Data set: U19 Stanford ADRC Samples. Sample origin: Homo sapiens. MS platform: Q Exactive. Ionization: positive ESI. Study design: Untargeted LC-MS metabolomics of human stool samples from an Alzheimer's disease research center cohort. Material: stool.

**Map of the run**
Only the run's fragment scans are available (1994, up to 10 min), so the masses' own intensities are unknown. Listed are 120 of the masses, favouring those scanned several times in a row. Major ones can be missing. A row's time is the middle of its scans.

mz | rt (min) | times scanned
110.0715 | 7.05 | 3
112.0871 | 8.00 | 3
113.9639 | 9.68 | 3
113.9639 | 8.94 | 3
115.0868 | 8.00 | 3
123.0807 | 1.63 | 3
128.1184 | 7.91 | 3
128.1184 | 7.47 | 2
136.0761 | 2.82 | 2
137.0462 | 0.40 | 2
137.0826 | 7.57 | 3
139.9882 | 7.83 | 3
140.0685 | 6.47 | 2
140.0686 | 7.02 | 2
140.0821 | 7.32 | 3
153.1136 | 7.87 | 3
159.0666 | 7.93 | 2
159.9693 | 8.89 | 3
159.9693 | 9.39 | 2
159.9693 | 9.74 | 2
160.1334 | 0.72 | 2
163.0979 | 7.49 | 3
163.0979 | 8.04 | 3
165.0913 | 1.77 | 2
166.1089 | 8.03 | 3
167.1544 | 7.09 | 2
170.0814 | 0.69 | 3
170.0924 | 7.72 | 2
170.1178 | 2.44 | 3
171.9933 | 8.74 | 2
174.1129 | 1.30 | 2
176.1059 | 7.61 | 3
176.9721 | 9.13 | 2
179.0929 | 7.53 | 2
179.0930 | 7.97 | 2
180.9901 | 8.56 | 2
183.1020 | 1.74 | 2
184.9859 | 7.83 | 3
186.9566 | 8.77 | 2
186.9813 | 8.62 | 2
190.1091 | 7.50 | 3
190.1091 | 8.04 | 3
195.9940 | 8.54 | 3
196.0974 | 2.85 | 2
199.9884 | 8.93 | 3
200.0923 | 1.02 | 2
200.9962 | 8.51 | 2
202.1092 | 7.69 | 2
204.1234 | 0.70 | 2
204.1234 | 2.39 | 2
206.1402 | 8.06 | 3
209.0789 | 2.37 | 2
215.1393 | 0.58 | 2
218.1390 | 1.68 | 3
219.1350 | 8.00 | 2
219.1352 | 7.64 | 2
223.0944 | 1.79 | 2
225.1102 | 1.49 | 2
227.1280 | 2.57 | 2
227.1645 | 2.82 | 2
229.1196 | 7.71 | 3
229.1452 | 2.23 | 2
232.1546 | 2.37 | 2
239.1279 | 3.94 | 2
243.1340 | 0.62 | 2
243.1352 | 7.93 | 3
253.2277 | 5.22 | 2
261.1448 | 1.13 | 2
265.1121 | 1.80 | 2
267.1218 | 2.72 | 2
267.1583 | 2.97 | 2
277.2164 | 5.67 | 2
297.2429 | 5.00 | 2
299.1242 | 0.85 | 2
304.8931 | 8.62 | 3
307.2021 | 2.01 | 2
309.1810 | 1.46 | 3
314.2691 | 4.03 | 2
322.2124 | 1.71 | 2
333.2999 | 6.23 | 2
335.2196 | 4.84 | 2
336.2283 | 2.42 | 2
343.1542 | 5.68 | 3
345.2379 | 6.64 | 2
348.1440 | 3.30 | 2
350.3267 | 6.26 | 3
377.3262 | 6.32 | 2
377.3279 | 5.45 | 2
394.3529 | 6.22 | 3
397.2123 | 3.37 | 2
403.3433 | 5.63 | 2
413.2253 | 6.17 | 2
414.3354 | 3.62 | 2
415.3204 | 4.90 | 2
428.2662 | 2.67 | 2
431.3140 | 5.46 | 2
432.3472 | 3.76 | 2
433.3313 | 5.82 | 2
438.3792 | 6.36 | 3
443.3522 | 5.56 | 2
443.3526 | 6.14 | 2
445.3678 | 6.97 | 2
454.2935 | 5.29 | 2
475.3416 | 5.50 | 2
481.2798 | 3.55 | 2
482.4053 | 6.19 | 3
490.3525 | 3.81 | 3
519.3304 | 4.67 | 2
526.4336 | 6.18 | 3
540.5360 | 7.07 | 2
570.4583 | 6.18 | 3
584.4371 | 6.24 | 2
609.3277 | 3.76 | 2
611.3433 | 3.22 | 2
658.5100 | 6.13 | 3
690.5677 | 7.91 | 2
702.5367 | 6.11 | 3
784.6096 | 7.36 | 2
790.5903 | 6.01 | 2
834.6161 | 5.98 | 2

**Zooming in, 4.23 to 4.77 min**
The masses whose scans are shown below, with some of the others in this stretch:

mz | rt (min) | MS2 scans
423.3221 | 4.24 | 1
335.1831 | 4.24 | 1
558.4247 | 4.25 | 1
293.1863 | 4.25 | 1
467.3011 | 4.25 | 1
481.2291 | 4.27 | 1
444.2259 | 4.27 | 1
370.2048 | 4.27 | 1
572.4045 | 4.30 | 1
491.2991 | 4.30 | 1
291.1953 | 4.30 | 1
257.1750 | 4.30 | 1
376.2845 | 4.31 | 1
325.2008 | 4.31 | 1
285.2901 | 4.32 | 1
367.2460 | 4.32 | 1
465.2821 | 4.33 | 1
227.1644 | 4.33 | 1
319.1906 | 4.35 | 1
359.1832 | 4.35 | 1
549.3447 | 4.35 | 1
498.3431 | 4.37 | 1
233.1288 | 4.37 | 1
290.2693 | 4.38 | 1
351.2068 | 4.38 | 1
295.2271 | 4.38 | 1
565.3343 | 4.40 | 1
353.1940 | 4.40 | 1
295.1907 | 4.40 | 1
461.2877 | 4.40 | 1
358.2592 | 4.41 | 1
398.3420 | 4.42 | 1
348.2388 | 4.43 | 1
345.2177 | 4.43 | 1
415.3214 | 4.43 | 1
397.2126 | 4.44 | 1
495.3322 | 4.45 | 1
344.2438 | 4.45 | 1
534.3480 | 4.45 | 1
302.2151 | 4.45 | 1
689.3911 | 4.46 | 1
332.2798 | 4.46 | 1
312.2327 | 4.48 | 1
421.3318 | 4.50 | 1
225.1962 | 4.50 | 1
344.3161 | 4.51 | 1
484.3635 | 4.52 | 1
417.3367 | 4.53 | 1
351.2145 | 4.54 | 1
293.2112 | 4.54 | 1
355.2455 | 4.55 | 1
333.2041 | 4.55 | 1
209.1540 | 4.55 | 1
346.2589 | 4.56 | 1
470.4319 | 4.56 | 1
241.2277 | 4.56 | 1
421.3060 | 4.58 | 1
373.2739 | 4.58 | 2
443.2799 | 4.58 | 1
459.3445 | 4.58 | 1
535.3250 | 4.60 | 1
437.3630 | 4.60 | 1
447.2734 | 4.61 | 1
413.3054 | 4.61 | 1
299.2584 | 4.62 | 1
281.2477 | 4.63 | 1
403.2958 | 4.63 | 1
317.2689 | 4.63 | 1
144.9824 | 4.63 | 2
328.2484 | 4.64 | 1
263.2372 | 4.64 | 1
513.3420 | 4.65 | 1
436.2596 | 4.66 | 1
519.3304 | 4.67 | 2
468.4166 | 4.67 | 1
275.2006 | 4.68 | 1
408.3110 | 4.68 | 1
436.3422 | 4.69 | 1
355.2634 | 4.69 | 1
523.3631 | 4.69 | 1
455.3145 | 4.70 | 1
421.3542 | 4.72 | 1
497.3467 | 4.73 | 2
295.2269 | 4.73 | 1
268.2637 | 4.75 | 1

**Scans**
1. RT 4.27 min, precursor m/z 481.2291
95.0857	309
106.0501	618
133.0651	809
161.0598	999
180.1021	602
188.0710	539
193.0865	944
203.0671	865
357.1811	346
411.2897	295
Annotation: Tentative composition C22H33N4O8+. The call may need more than this one scan. Estimated probability 0.64.
Annotated peaks:
  357.1811 C20H25N2O4+ loss of C2H8N2O4
  203.0671 C7H11N2O5+
  193.0865 C11H13O3+
  188.0710 C11H10NO2+
  180.1021 C10H14NO2+
  161.0598 C10H9O2+
  133.0651 C9H9O+
  106.0501 C3H8NO3+
  95.0857 C7H11+

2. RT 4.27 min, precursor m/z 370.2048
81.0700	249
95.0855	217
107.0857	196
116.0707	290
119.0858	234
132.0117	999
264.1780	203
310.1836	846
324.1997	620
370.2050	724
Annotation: Likely formula C19H31NO4S ([M+H]+, ion C19H32NO4S+). Estimated probability 0.85. Class: Carboxylic acids and derivatives.
Annotated peaks:
  370.2050 precursor
  324.1997 C18H30NO2S+ loss of CH2O2
  310.1836 C17H28NO2S+ loss of C2H4O2
  264.1780 C16H26NS+ loss of C3H6O4
  132.0117 C4H6NO2S+
  119.0858 C9H11+
  116.0707 C5H10NO2+
  107.0857 C8H11+
  95.0855 C7H11+
  81.0700 C6H9+

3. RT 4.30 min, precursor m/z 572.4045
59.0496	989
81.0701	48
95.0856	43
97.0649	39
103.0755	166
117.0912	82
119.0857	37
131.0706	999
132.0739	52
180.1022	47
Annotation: By mass alone: 131.0706 C6H11O3+, 117.0912 C6H13O2+, 103.0755 C5H11O2+, 59.0496 C3H7O+. No confident formula. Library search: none.

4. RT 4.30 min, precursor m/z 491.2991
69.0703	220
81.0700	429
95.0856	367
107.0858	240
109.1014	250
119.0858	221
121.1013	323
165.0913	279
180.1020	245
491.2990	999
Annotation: By mass alone: 121.1013 C9H13+, 119.0858 C9H11+, 109.1014 C8H13+, 107.0858 C8H11+, 95.0856 C7H11+, 81.0700 C6H9+, 69.0703 C5H9+. No confident formula. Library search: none.

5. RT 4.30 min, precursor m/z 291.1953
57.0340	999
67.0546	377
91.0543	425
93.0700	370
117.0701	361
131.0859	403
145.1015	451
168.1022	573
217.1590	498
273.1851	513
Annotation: The ion is C18H27O3+. Estimated probability 1.00.
Annotated peaks:
  273.1851 C18H25O2+ loss of H2O
  217.1590 C15H21O+ loss of C3H6O2
  145.1015 C11H13+ loss of C7H14O3
  131.0859 C10H11+ loss of C8H16O3
  117.0701 C9H9+ loss of C9H18O3
  93.0700 C7H9+ loss of C11H18O3
  91.0543 C7H7+
  67.0546 C5H7+
  57.0340 C3H5O+

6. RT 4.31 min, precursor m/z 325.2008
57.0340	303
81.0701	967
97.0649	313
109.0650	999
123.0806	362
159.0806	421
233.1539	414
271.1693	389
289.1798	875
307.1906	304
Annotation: The ion is C18H29O5+. Estimated probability 0.99.
Annotated peaks:
  307.1906 C18H27O4+ loss of H2O
  289.1798 C18H25O3+ loss of 2 H2O
  271.1693 C18H23O2+ loss of 3 H2O
  233.1539 C15H21O2+ loss of C3H8O3
  159.0806 C11H11O+
  123.0806 C8H11O+
  109.0650 C7H9O+
  97.0649 C6H9O+
  81.0701 C6H9+
  57.0340 C3H5O+

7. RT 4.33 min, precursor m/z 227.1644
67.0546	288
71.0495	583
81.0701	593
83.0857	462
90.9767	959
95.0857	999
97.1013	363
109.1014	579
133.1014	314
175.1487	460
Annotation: The ion is C13H23O3+. Estimated probability 1.00.
Annotated peaks:
  133.1014 C10H13+
  109.1014 C8H13+ loss of C5H10O3
  97.1013 C7H13+ loss of C6H10O3
  95.0857 C7H11+ loss of C6H12O3
  83.0857 C6H11+ loss of C7H12O3
  81.0701 C6H9+ loss of C7H14O3
  71.0495 C4H7O+ loss of C9H16O2
  67.0546 C5H7+ loss of C8H16O3

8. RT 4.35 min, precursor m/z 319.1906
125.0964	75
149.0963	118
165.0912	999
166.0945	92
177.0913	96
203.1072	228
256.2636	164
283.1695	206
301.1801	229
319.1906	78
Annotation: The ion is C19H27O4+. Estimated probability 1.00.
Annotated peaks:
  319.1906 precursor
  301.1801 C19H25O3+ loss of H2O
  283.1695 C19H23O2+ loss of 2 H2O
  203.1072 C13H15O2+ loss of C6H12O2
  177.0913 C11H13O2+ loss of C8H14O2
  165.0912 C10H13O2+ loss of C9H14O2
  149.0963 C10H13O+ loss of C9H14O3
  125.0964 C8H13O+ loss of C11H14O3

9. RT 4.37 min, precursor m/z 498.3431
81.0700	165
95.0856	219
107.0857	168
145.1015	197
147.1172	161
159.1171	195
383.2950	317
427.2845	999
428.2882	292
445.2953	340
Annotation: Likely formula C27H44O7 ([M+NH4]+, ion C27H48NO7+). Estimated probability 0.98. Class: Steroids and steroid derivatives.
Annotated peaks:
  445.2953 C27H41O5+ loss of 2 H2O + NH3
  427.2845 C27H39O4+
  383.2950 C26H39O2+
  159.1171 C12H15+
  147.1172 C11H15+
  145.1015 C11H13+
  107.0857 C8H11+
  95.0856 C7H11+
  81.0700 C6H9+
Ranked candidates for C27H44O7 [M+NH4]+:
  CC(CCCC(C(=O)O)C(=O)O)C1CCC2C3C(O)CC4CC(O)CCC4(C)C3CC(O)C12C (in silico), p=13%
  other, p=87%

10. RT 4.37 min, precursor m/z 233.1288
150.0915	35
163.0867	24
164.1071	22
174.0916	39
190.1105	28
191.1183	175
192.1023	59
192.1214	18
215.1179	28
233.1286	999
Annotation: The ion is C13H17N2O2+. Estimated probability 1.00.
Annotated peaks:
  233.1286 precursor
  215.1179 C13H15N2O+ loss of H2O
  192.1023 C11H14NO2+ loss of C2H3N
  191.1183 C11H15N2O+ loss of C2H2O
  190.1105 C11H14N2O+•
  174.0916 C11H12NO+ loss of C2H5NO
  164.1071 C10H14NO+ loss of C3H3NO
  163.0867 C9H11N2O+ loss of C4H6O
  150.0915 C9H12NO+ loss of C4H5NO

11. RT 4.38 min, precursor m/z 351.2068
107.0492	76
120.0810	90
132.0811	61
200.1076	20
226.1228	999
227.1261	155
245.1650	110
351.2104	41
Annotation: Likely formula C22H26N2O2 ([M+H]+, ion C22H27N2O2+). Estimated probability 0.93.
Annotated peaks:
  351.2104 precursor
  245.1650 C15H21N2O+ loss of C7H6O
  226.1228 C15H16NO+ loss of C7H11NO
  132.0811 C9H10N+
  120.0810 C8H10N+
  107.0492 C7H7O+

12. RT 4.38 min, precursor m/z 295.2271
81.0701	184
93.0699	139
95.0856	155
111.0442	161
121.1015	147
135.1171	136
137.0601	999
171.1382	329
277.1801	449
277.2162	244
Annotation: The ion is C18H31O3+. Estimated probability 1.00.
Annotated peaks:
  277.2162 C18H29O2+ loss of H2O
  171.1382 C10H19O2+ loss of C8H12O
  137.0601 C8H9O2+ loss of C10H22O
  135.1171 C10H15+ loss of C8H16O3
  121.1015 C9H13+ loss of C9H18O3
  111.0442 C6H7O2+ loss of C12H24O
  95.0856 C7H11+
  93.0699 C7H9+
  81.0701 C6H9+

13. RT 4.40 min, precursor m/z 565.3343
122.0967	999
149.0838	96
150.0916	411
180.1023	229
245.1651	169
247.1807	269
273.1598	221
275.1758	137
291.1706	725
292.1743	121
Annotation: By mass alone: 150.0916 C9H12NO+, 122.0967 C8H12N+. No confident formula. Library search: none.

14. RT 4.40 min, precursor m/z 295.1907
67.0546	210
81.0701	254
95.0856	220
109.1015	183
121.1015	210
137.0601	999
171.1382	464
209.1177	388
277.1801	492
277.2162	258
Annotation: The ion is C17H27O4+. Estimated probability 0.99.
Annotated peaks:
  277.1801 C17H25O3+ loss of H2O
  209.1177 C12H17O3+ loss of C5H10O
  171.1382 C10H19O2+ loss of C7H8O2
  137.0601 C8H9O2+ loss of C9H18O2
  121.1015 C9H13+ loss of C8H14O4
  109.1015 C8H13+ loss of C9H14O4
  95.0856 C7H11+
  81.0701 C6H9+
  67.0546 C5H7+

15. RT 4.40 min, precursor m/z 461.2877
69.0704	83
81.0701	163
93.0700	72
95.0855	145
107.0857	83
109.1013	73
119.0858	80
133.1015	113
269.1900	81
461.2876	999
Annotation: By mass alone: 133.1015 C10H13+, 119.0858 C9H11+, 109.1013 C8H13+, 107.0857 C8H11+, 95.0855 C7H11+, 93.0700 C7H9+, 81.0701 C6H9+, 69.0704 C5H9+. No confident formula. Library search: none.

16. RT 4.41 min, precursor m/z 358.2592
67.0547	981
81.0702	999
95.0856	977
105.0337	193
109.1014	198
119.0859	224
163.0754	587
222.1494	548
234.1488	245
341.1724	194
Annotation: Tentative composition C19H36NO5+. Estimated probability 0.83.
Annotated peaks:
  163.0754 C10H11O2+
  119.0859 C9H11+
  109.1014 C8H13+
  105.0337 C7H5O+
  95.0856 C7H11+
  81.0702 C6H9+
  67.0547 C5H7+

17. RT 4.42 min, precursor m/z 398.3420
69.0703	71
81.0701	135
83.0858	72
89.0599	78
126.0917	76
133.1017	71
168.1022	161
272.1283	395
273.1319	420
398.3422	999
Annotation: By mass alone: 133.1017 C10H13+, 126.0917 C7H12NO+, 89.0599 C4H9O2+, 83.0858 C6H11+, 81.0701 C6H9+, 69.0703 C5H9+. Commonly read as 89.0599 (polyethylene glycol unit), though other structures fit. No confident formula. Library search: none.

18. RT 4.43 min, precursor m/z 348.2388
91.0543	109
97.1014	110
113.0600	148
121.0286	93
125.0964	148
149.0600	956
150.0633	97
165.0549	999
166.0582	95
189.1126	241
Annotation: Likely formula C17H30O6 ([M+NH4]+, ion C17H34NO6+). Estimated probability 0.85.
Annotated peaks:
  189.1126 C9H17O4+ loss of C8H17NO2
  165.0549 C9H9O3+
  149.0600 C9H9O2+
  125.0964 C8H13O+
  121.0286 C7H5O2+
  113.0600 C6H9O2+
  97.1014 C7H13+
  91.0543 C7H7+

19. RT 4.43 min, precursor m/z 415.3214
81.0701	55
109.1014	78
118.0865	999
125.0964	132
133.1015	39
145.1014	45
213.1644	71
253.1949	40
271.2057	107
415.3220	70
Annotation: Tentative composition C27H43O3+. A better scan would help confirm this. Much of the strong signal is not assigned to this ion.

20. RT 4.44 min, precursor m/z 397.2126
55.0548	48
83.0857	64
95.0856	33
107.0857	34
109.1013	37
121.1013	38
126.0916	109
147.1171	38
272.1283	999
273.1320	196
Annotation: Tentative composition C23H29N2O4+. Estimated probability 0.67.
Annotated peaks:
  272.1283 C16H18NO3+ loss of C7H11NO
  126.0916 C7H12NO+
  83.0857 C6H11+
  55.0548 C4H7+

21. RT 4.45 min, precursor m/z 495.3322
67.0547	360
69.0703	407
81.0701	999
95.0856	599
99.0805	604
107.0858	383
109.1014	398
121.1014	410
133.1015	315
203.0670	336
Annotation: The ion is C28H47O7+. Estimated probability 0.99.
Annotated peaks:
  133.1015 C10H13+
  121.1014 C9H13+
  109.1014 C8H13+
  107.0858 C8H11+
  99.0805 C6H11O+
  95.0856 C7H11+
  81.0701 C6H9+
  69.0703 C5H9+
  67.0547 C5H7+
Ranked candidates for C28H46O7 [M+H]+:
  Pladienolide A, CCC(O)C(C)C1OC1CC(C)C=CC=C(C)C1OC(=O)CC(O)CCC(C)(O)C(O)C=CC1C, p=10%
  CCC(O)C(C)C1OC1CC(C)C=CC=CC1OC(=O)C(C)C(O)CCC(C)(O)C(O)C=CC1C, p=7%
  CCC(O)C(C)C1OC1CC(C)(O)C=CC=C(C)C1OC(=O)CC(O)CCC(C)(O)CC=CC1C, p=4%
  CCC(O)C(C)C1OC1CC(C)C=CC=C(C)C1OC(=O)CC(O)CCC(C)(O)CCC(=O)C1C, p=3%
  other, p=76%

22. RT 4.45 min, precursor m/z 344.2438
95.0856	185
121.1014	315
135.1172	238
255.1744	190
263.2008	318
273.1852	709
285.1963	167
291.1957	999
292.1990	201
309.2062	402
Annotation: Likely formula C18H30O5 ([M+NH4]+, ion C18H34NO5+). Estimated probability 0.98.
Annotated peaks:
  309.2062 C18H29O4+ loss of H2O + NH3
  291.1957 C18H27O3+ loss of 2 H2O + NH3
  273.1852 C18H25O2+
  263.2008 C17H27O2+
  255.1744 C18H23O+
  135.1172 C10H15+
  121.1014 C9H13+
  95.0856 C7H11+

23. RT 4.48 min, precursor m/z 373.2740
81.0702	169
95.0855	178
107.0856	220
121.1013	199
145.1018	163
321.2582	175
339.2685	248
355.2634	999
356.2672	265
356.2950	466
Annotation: Likely cholic acid, CC(CCC(=O)O)C1CCC2C3C(O)CC4CC(O)CCC4(C)C3CC(O)C12C or a close isomer (C24H40O5, [M+H-2H2O]+). Estimated probability 0.81. Class: Steroids and steroid derivatives.
Annotated peaks:
  355.2634 C24H35O2+ loss of H2O
  145.1018 C11H13+
  121.1013 C9H13+
  107.0856 C8H11+
  95.0855 C7H11+
  81.0702 C6H9+
Ranked candidates for C24H40O5 [M+H-2H2O]+:
  cholic acid, CC(CCC(=O)O)C1CCC2C3C(O)CC4CC(O)CCC4(C)C3CC(O)C12C, p=17%
  3alpha,12alpha,15alpha-Trihydroxy-5beta-cholan-24-oic Acid, CC(CCC(=O)O)C1CC(O)C2C3CCC4CC(O)CCC4(C)C3CC(O)C12C, p=6%
  CC(CCC(=O)O)C1CCC2C3CCC4CC(O)(O)CCC4(C)C3CC(O)C12C, p=4%
  other, p=73%

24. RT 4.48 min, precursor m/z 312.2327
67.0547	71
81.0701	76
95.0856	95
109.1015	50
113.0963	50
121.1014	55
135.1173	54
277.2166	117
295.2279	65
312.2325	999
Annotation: By mass alone: 135.1173 C10H15+, 121.1014 C9H13+, 113.0963 C7H13O+, 109.1015 C8H13+, 95.0856 C7H11+, 81.0701 C6H9+, 67.0547 C5H7+. No confident formula. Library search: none.

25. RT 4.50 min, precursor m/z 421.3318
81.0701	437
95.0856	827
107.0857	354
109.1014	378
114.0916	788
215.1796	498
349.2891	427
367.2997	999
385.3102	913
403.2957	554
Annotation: The ion is C26H45O4+. Estimated probability 0.95.
Annotated peaks:
  385.3102 C26H41O2+ loss of 2 H2O
  367.2997 C26H39O+ loss of 3 H2O
  349.2891 C26H37+
  215.1796 C16H23+
  109.1014 C8H13+
  107.0857 C8H11+
  95.0856 C7H11+
  81.0701 C6H9+

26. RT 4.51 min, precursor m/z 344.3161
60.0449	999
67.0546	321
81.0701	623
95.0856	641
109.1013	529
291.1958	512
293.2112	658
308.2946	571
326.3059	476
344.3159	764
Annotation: Likely formula C20H41NO3 ([M+H]+, ion C20H42NO3+). Estimated probability 0.74.
Annotated peaks:
  344.3159 precursor
  326.3059 C20H40NO2+ loss of H2O
  308.2946 C20H38NO+ loss of 2 H2O
  109.1013 C8H13+
  95.0856 C7H11+
  81.0701 C6H9+
  67.0546 C5H7+
  60.0449 C2H6NO+

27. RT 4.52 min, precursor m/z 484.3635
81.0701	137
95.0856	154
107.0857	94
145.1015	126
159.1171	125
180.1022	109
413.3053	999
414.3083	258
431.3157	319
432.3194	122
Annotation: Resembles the [M+NH4]+ spectrum of trihydroxycholestanoic acid (CC(CCCC(C)C1CCC2C3C(O)CC4CC(O)CCC4(C)C3CC(O)C12C)C(=O)O, m/z 468.3684); the precursor differs by +O. So [M+NH4]+ of C27H46O6. The formula is firmer than the structure.
Annotated peaks:
  431.3157 C27H43O4+ loss of 2 H2O + NH3
  413.3053 C27H41O3+
  159.1171 C12H15+
  145.1015 C11H13+
  107.0857 C8H11+
  95.0856 C7H11+
  81.0701 C6H9+

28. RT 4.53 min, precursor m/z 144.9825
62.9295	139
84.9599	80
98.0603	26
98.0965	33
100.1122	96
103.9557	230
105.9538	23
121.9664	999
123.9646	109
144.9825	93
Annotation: Likely inorganic or metal-containing ion. Estimated probability 0.80.

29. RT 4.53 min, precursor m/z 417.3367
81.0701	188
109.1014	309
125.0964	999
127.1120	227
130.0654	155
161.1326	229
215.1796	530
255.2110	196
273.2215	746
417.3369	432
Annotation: The ion is C27H45O3+. Estimated probability 1.00.
Annotated peaks:
  417.3369 precursor
  273.2215 C19H29O+ loss of C8H16O2
  255.2110 C19H27+ loss of C8H18O3
  215.1796 C16H23+
  161.1326 C12H17+
  127.1120 C8H15O+
  125.0964 C8H13O+
  109.1014 C8H13+
  81.0701 C6H9+

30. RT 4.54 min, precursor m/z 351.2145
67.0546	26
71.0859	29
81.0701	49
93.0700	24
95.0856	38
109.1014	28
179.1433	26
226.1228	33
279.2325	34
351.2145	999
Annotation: A weak lead: FA 18:2;O3, C18H32O5, [M+Na]+. This ion alone may not settle the call. Estimated probability 0.67.
Annotated peaks:
  351.2145 precursor
  179.1433 C12H19O+ loss of C6H13NaO4
  109.1014 C8H13+
  95.0856 C7H11+
  93.0700 C7H9+
  81.0701 C6H9+
  71.0859 C5H11+
  67.0546 C5H7+

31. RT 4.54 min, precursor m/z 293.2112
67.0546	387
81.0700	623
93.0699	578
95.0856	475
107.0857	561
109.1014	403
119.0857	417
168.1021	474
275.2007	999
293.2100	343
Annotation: The ion is C18H29O3+. Estimated probability 0.99.
Annotated peaks:
  293.2100 precursor
  275.2007 C18H27O2+ loss of H2O
  119.0857 C9H11+ loss of C9H18O3
  109.1014 C8H13+ loss of C10H16O3
  107.0857 C8H11+ loss of C10H18O3
  95.0856 C7H11+ loss of C11H18O3
  93.0699 C7H9+
  81.0700 C6H9+
  67.0546 C5H7+

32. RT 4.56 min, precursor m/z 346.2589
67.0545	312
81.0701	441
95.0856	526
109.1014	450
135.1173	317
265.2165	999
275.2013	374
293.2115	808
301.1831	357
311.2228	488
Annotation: Elutes with scan 30, and together they fit one molecule, C18H32O5, as [M+Na]+ there and [M+NH4]+ here. The ion is then C18H36NO5+.
Annotated peaks:
  311.2228 C18H31O4+ loss of H2O + NH3
  293.2115 C18H29O3+ loss of 2 H2O + NH3
  275.2013 C18H27O2+
  265.2165 C17H29O2+
  135.1173 C10H15+
  109.1014 C8H13+
  95.0856 C7H11+
  81.0701 C6H9+
  67.0545 C5H7+

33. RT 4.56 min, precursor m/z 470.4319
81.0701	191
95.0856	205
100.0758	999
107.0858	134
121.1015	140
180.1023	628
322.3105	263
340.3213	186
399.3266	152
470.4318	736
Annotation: C27H56N3O3+ fits the precursor's mass; [M+H]+ of C27H55N3O3. Structure not assigned.
Annotated peaks:
  470.4318 precursor
  340.3213 C21H42NO2+ loss of C6H14N2O
  322.3105 C21H40NO+ loss of C6H16N2O2
  180.1023 C10H14NO2+
  121.1015 C9H13+
  107.0858 C8H11+
  100.0758 C5H10NO+
  95.0856 C7H11+
  81.0701 C6H9+

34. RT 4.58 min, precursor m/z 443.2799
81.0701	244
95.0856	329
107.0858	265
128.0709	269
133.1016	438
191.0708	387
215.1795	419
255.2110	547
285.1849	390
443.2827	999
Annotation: By mass alone: 133.1016 C10H13+, 128.0709 C6H10NO2+, 107.0858 C8H11+, 95.0856 C7H11+, 81.0701 C6H9+. No confident formula. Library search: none.

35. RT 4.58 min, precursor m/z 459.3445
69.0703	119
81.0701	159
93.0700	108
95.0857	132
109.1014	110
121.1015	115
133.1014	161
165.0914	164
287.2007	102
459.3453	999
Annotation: Likely formula C27H48O4 ([M+Na]+, ion C27H48NaO4+). Estimated probability 0.92. Class: Steroids and steroid derivatives. This ion alone may not settle the call.
Annotated peaks:
  459.3453 precursor
  165.0914 C10H13O2+
  133.1014 C10H13+
  121.1015 C9H13+
  109.1014 C8H13+
  95.0857 C7H11+
  93.0700 C7H9+
  81.0701 C6H9+
  69.0703 C5H9+

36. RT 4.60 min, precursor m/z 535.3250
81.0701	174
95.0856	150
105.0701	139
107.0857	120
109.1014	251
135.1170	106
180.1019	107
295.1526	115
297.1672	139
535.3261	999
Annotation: By mass alone: 135.1170 C10H15+, 109.1014 C8H13+, 107.0857 C8H11+, 105.0701 C8H9+, 95.0856 C7H11+, 81.0701 C6H9+. Tentative formulas, best first: C28H48NaO8+, score 0.41. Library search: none.

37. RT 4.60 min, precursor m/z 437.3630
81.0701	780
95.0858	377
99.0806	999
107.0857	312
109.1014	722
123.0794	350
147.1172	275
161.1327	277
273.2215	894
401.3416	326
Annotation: Comes out with scan 35, and the two masses fit one molecule, C27H48O4, as [M+Na]+ there and [M+H]+ here. That would make the ion C27H49O4+.
Annotated peaks:
  401.3416 C27H45O2+ loss of 2 H2O
  161.1327 C12H17+
  147.1172 C11H15+
  109.1014 C8H13+
  107.0857 C8H11+
  99.0806 C6H11O+
  95.0858 C7H11+
  81.0701 C6H9+

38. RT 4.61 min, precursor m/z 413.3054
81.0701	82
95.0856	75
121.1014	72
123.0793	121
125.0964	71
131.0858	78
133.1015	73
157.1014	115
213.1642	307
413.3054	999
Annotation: The ion is C27H41O3+. Estimated probability 1.00.
Annotated peaks:
  413.3054 precursor
  213.1642 C16H21+
  157.1014 C12H13+
  133.1015 C10H13+
  131.0858 C10H11+
  125.0964 C8H13O+
  121.1014 C9H13+
  95.0856 C7H11+
  81.0701 C6H9+

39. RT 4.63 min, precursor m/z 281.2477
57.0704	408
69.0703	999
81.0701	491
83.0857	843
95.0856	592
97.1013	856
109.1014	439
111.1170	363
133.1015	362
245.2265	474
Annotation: The ion is C18H33O2+. Estimated probability 1.00. Class: Fatty Acyls.
Annotated peaks:
  245.2265 C18H29+ loss of 2 H2O
  133.1015 C10H13+
  111.1170 C8H15+ loss of C10H18O2
  109.1014 C8H13+ loss of C10H20O2
  97.1013 C7H13+ loss of C11H20O2
  95.0856 C7H11+ loss of C11H22O2
  83.0857 C6H11+ loss of C12H22O2
  81.0701 C6H9+
  69.0703 C5H9+
  57.0704 C4H9+

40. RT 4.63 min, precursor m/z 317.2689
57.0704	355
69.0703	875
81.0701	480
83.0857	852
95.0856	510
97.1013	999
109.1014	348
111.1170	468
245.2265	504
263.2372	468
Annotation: Likely formula C18H36O4 ([M+H]+, ion C18H37O4+). Estimated probability 0.97.
Annotated peaks:
  263.2372 C18H31O+ loss of 3 H2O
  245.2265 C18H29+
  111.1170 C8H15+
  109.1014 C8H13+
  97.1013 C7H13+
  95.0856 C7H11+
  83.0857 C6H11+
  81.0701 C6H9+
  69.0703 C5H9+
  57.0704 C4H9+

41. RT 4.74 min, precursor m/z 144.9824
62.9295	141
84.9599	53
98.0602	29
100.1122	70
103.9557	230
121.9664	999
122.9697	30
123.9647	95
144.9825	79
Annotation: Likely inorganic or metal-containing ion. Estimated probability 0.80.

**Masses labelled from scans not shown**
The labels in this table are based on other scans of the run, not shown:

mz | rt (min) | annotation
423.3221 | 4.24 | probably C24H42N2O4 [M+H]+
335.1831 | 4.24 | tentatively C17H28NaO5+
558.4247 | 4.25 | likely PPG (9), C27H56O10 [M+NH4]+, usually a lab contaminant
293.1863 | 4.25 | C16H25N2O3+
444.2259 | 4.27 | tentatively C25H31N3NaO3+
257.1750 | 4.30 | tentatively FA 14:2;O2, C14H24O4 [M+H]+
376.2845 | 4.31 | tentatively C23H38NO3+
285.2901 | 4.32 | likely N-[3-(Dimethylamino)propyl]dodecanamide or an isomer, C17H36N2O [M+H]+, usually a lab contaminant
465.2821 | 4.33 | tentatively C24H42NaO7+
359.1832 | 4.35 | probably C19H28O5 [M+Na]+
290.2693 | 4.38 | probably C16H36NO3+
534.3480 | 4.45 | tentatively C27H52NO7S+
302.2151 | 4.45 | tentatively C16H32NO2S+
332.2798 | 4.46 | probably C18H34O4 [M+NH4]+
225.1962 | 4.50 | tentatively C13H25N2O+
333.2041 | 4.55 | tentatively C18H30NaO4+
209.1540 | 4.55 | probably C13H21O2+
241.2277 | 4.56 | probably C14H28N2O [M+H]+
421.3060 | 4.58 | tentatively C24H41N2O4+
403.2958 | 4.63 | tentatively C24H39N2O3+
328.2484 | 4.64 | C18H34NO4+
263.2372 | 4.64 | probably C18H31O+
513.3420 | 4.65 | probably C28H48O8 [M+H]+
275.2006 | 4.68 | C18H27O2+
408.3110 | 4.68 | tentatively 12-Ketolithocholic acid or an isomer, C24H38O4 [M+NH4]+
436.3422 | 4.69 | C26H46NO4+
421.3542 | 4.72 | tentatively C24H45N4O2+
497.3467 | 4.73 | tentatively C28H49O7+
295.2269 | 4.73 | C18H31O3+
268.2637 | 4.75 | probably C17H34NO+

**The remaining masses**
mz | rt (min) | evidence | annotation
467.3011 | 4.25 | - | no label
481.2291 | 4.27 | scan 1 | tentatively C22H33N4O8+
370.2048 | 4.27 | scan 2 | probably C19H31NO4S [M+H]+
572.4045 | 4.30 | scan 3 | no label
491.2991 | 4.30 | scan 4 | no label
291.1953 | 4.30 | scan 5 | C18H27O3+
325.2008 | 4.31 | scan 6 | C18H29O5+
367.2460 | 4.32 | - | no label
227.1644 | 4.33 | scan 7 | C13H23O3+
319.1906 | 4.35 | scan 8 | C19H27O4+
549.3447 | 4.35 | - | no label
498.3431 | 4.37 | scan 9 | probably C27H44O7 [M+NH4]+
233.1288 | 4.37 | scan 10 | C13H17N2O2+
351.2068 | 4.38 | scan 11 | probably C22H26N2O2 [M+H]+
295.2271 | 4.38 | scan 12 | C18H31O3+
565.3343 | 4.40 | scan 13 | no label
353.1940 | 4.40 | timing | probably [M+Na]+ of the molecule that gives 348.2388 (C17H30O6)
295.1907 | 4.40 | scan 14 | C17H27O4+
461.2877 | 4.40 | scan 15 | no label
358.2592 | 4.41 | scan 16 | tentatively C19H36NO5+
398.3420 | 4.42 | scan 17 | no label
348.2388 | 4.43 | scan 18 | probably C17H30O6 [M+NH4]+
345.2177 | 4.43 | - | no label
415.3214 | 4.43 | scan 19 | tentatively C27H43O3+ (the spectrum may be mixed)
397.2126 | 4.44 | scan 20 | tentatively C23H29N2O4+
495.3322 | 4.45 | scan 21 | C28H47O7+
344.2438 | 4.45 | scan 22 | probably C18H30O5 [M+NH4]+
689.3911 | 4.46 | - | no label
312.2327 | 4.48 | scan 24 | no label
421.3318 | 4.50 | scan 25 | C26H45O4+
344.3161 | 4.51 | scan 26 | probably C20H41NO3 [M+H]+
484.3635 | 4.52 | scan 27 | probably C27H46O6 [M+NH4]+
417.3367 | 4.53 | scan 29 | C27H45O3+
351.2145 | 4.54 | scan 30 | tentatively FA 18:2;O3, C18H32O5 [M+Na]+
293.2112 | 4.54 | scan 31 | C18H29O3+
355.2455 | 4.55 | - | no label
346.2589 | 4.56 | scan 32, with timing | probably [M+NH4]+ of the molecule that gives 351.2145 (tentatively FA 18:2;O3)
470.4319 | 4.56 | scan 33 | probably C27H55N3O3 [M+H]+
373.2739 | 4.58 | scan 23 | likely cholic acid or an isomer, C24H40O5 [M+H-2H2O]+
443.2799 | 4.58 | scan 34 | no label
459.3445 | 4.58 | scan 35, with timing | probably [M+Na]+ of the molecule that gives 437.3630 (C27H48O4)
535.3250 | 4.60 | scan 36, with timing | probably [M+Na]+ of the molecule that gives 513.3420 (C28H48O8)
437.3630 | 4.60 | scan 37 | probably C27H48O4 [M+H]+
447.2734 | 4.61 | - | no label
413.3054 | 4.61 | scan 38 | C27H41O3+
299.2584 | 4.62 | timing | probably [M+H-H2O]+ of the molecule that gives 317.2689 (C18H36O4)
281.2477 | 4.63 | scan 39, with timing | probably [M+H-2H2O]+ of the molecule that gives 317.2689 (C18H36O4)
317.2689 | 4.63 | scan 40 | probably C18H36O4 [M+H]+
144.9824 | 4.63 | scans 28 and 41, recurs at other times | probably an inorganic or metal-containing ion (perhaps background, or a peak's tail)
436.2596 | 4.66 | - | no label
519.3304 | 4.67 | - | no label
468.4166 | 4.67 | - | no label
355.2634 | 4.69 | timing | probably [M+H-2H2O]+ of the molecule that gives 408.3110 (tentatively 12-Ketolithocholic acid or an isomer)
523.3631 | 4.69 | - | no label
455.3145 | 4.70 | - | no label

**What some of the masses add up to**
- At 4.43 min, 2 masses probably come from one molecule, C17H30O6: 348.2388 [M+NH4]+ and 353.1940 [M+Na]+.
- At 4.54 min, 2 masses probably come from one molecule, tentatively FA 18:2;O3 (C18H32O5): 351.2145 [M+Na]+ and 346.2589 [M+NH4]+.
- At 4.60 min, 2 masses probably come from one molecule, C27H48O4: 437.3630 [M+H]+ and 459.3445 [M+Na]+.
- At 4.63 min, 3 masses probably come from one molecule, C18H36O4: 317.2689 [M+H]+, 299.2584 [M+H-H2O]+ and 281.2477 [M+H-2H2O]+.
- At 4.65 min, 2 masses probably come from one molecule, C28H48O8: 513.3420 [M+H]+ and 535.3250 [M+Na]+.
- At 4.68 min, 2 masses probably come from one molecule, tentatively 12-Ketolithocholic acid or an isomer (C24H38O4): 408.3110 [M+NH4]+ and 355.2634 [M+H-2H2O]+.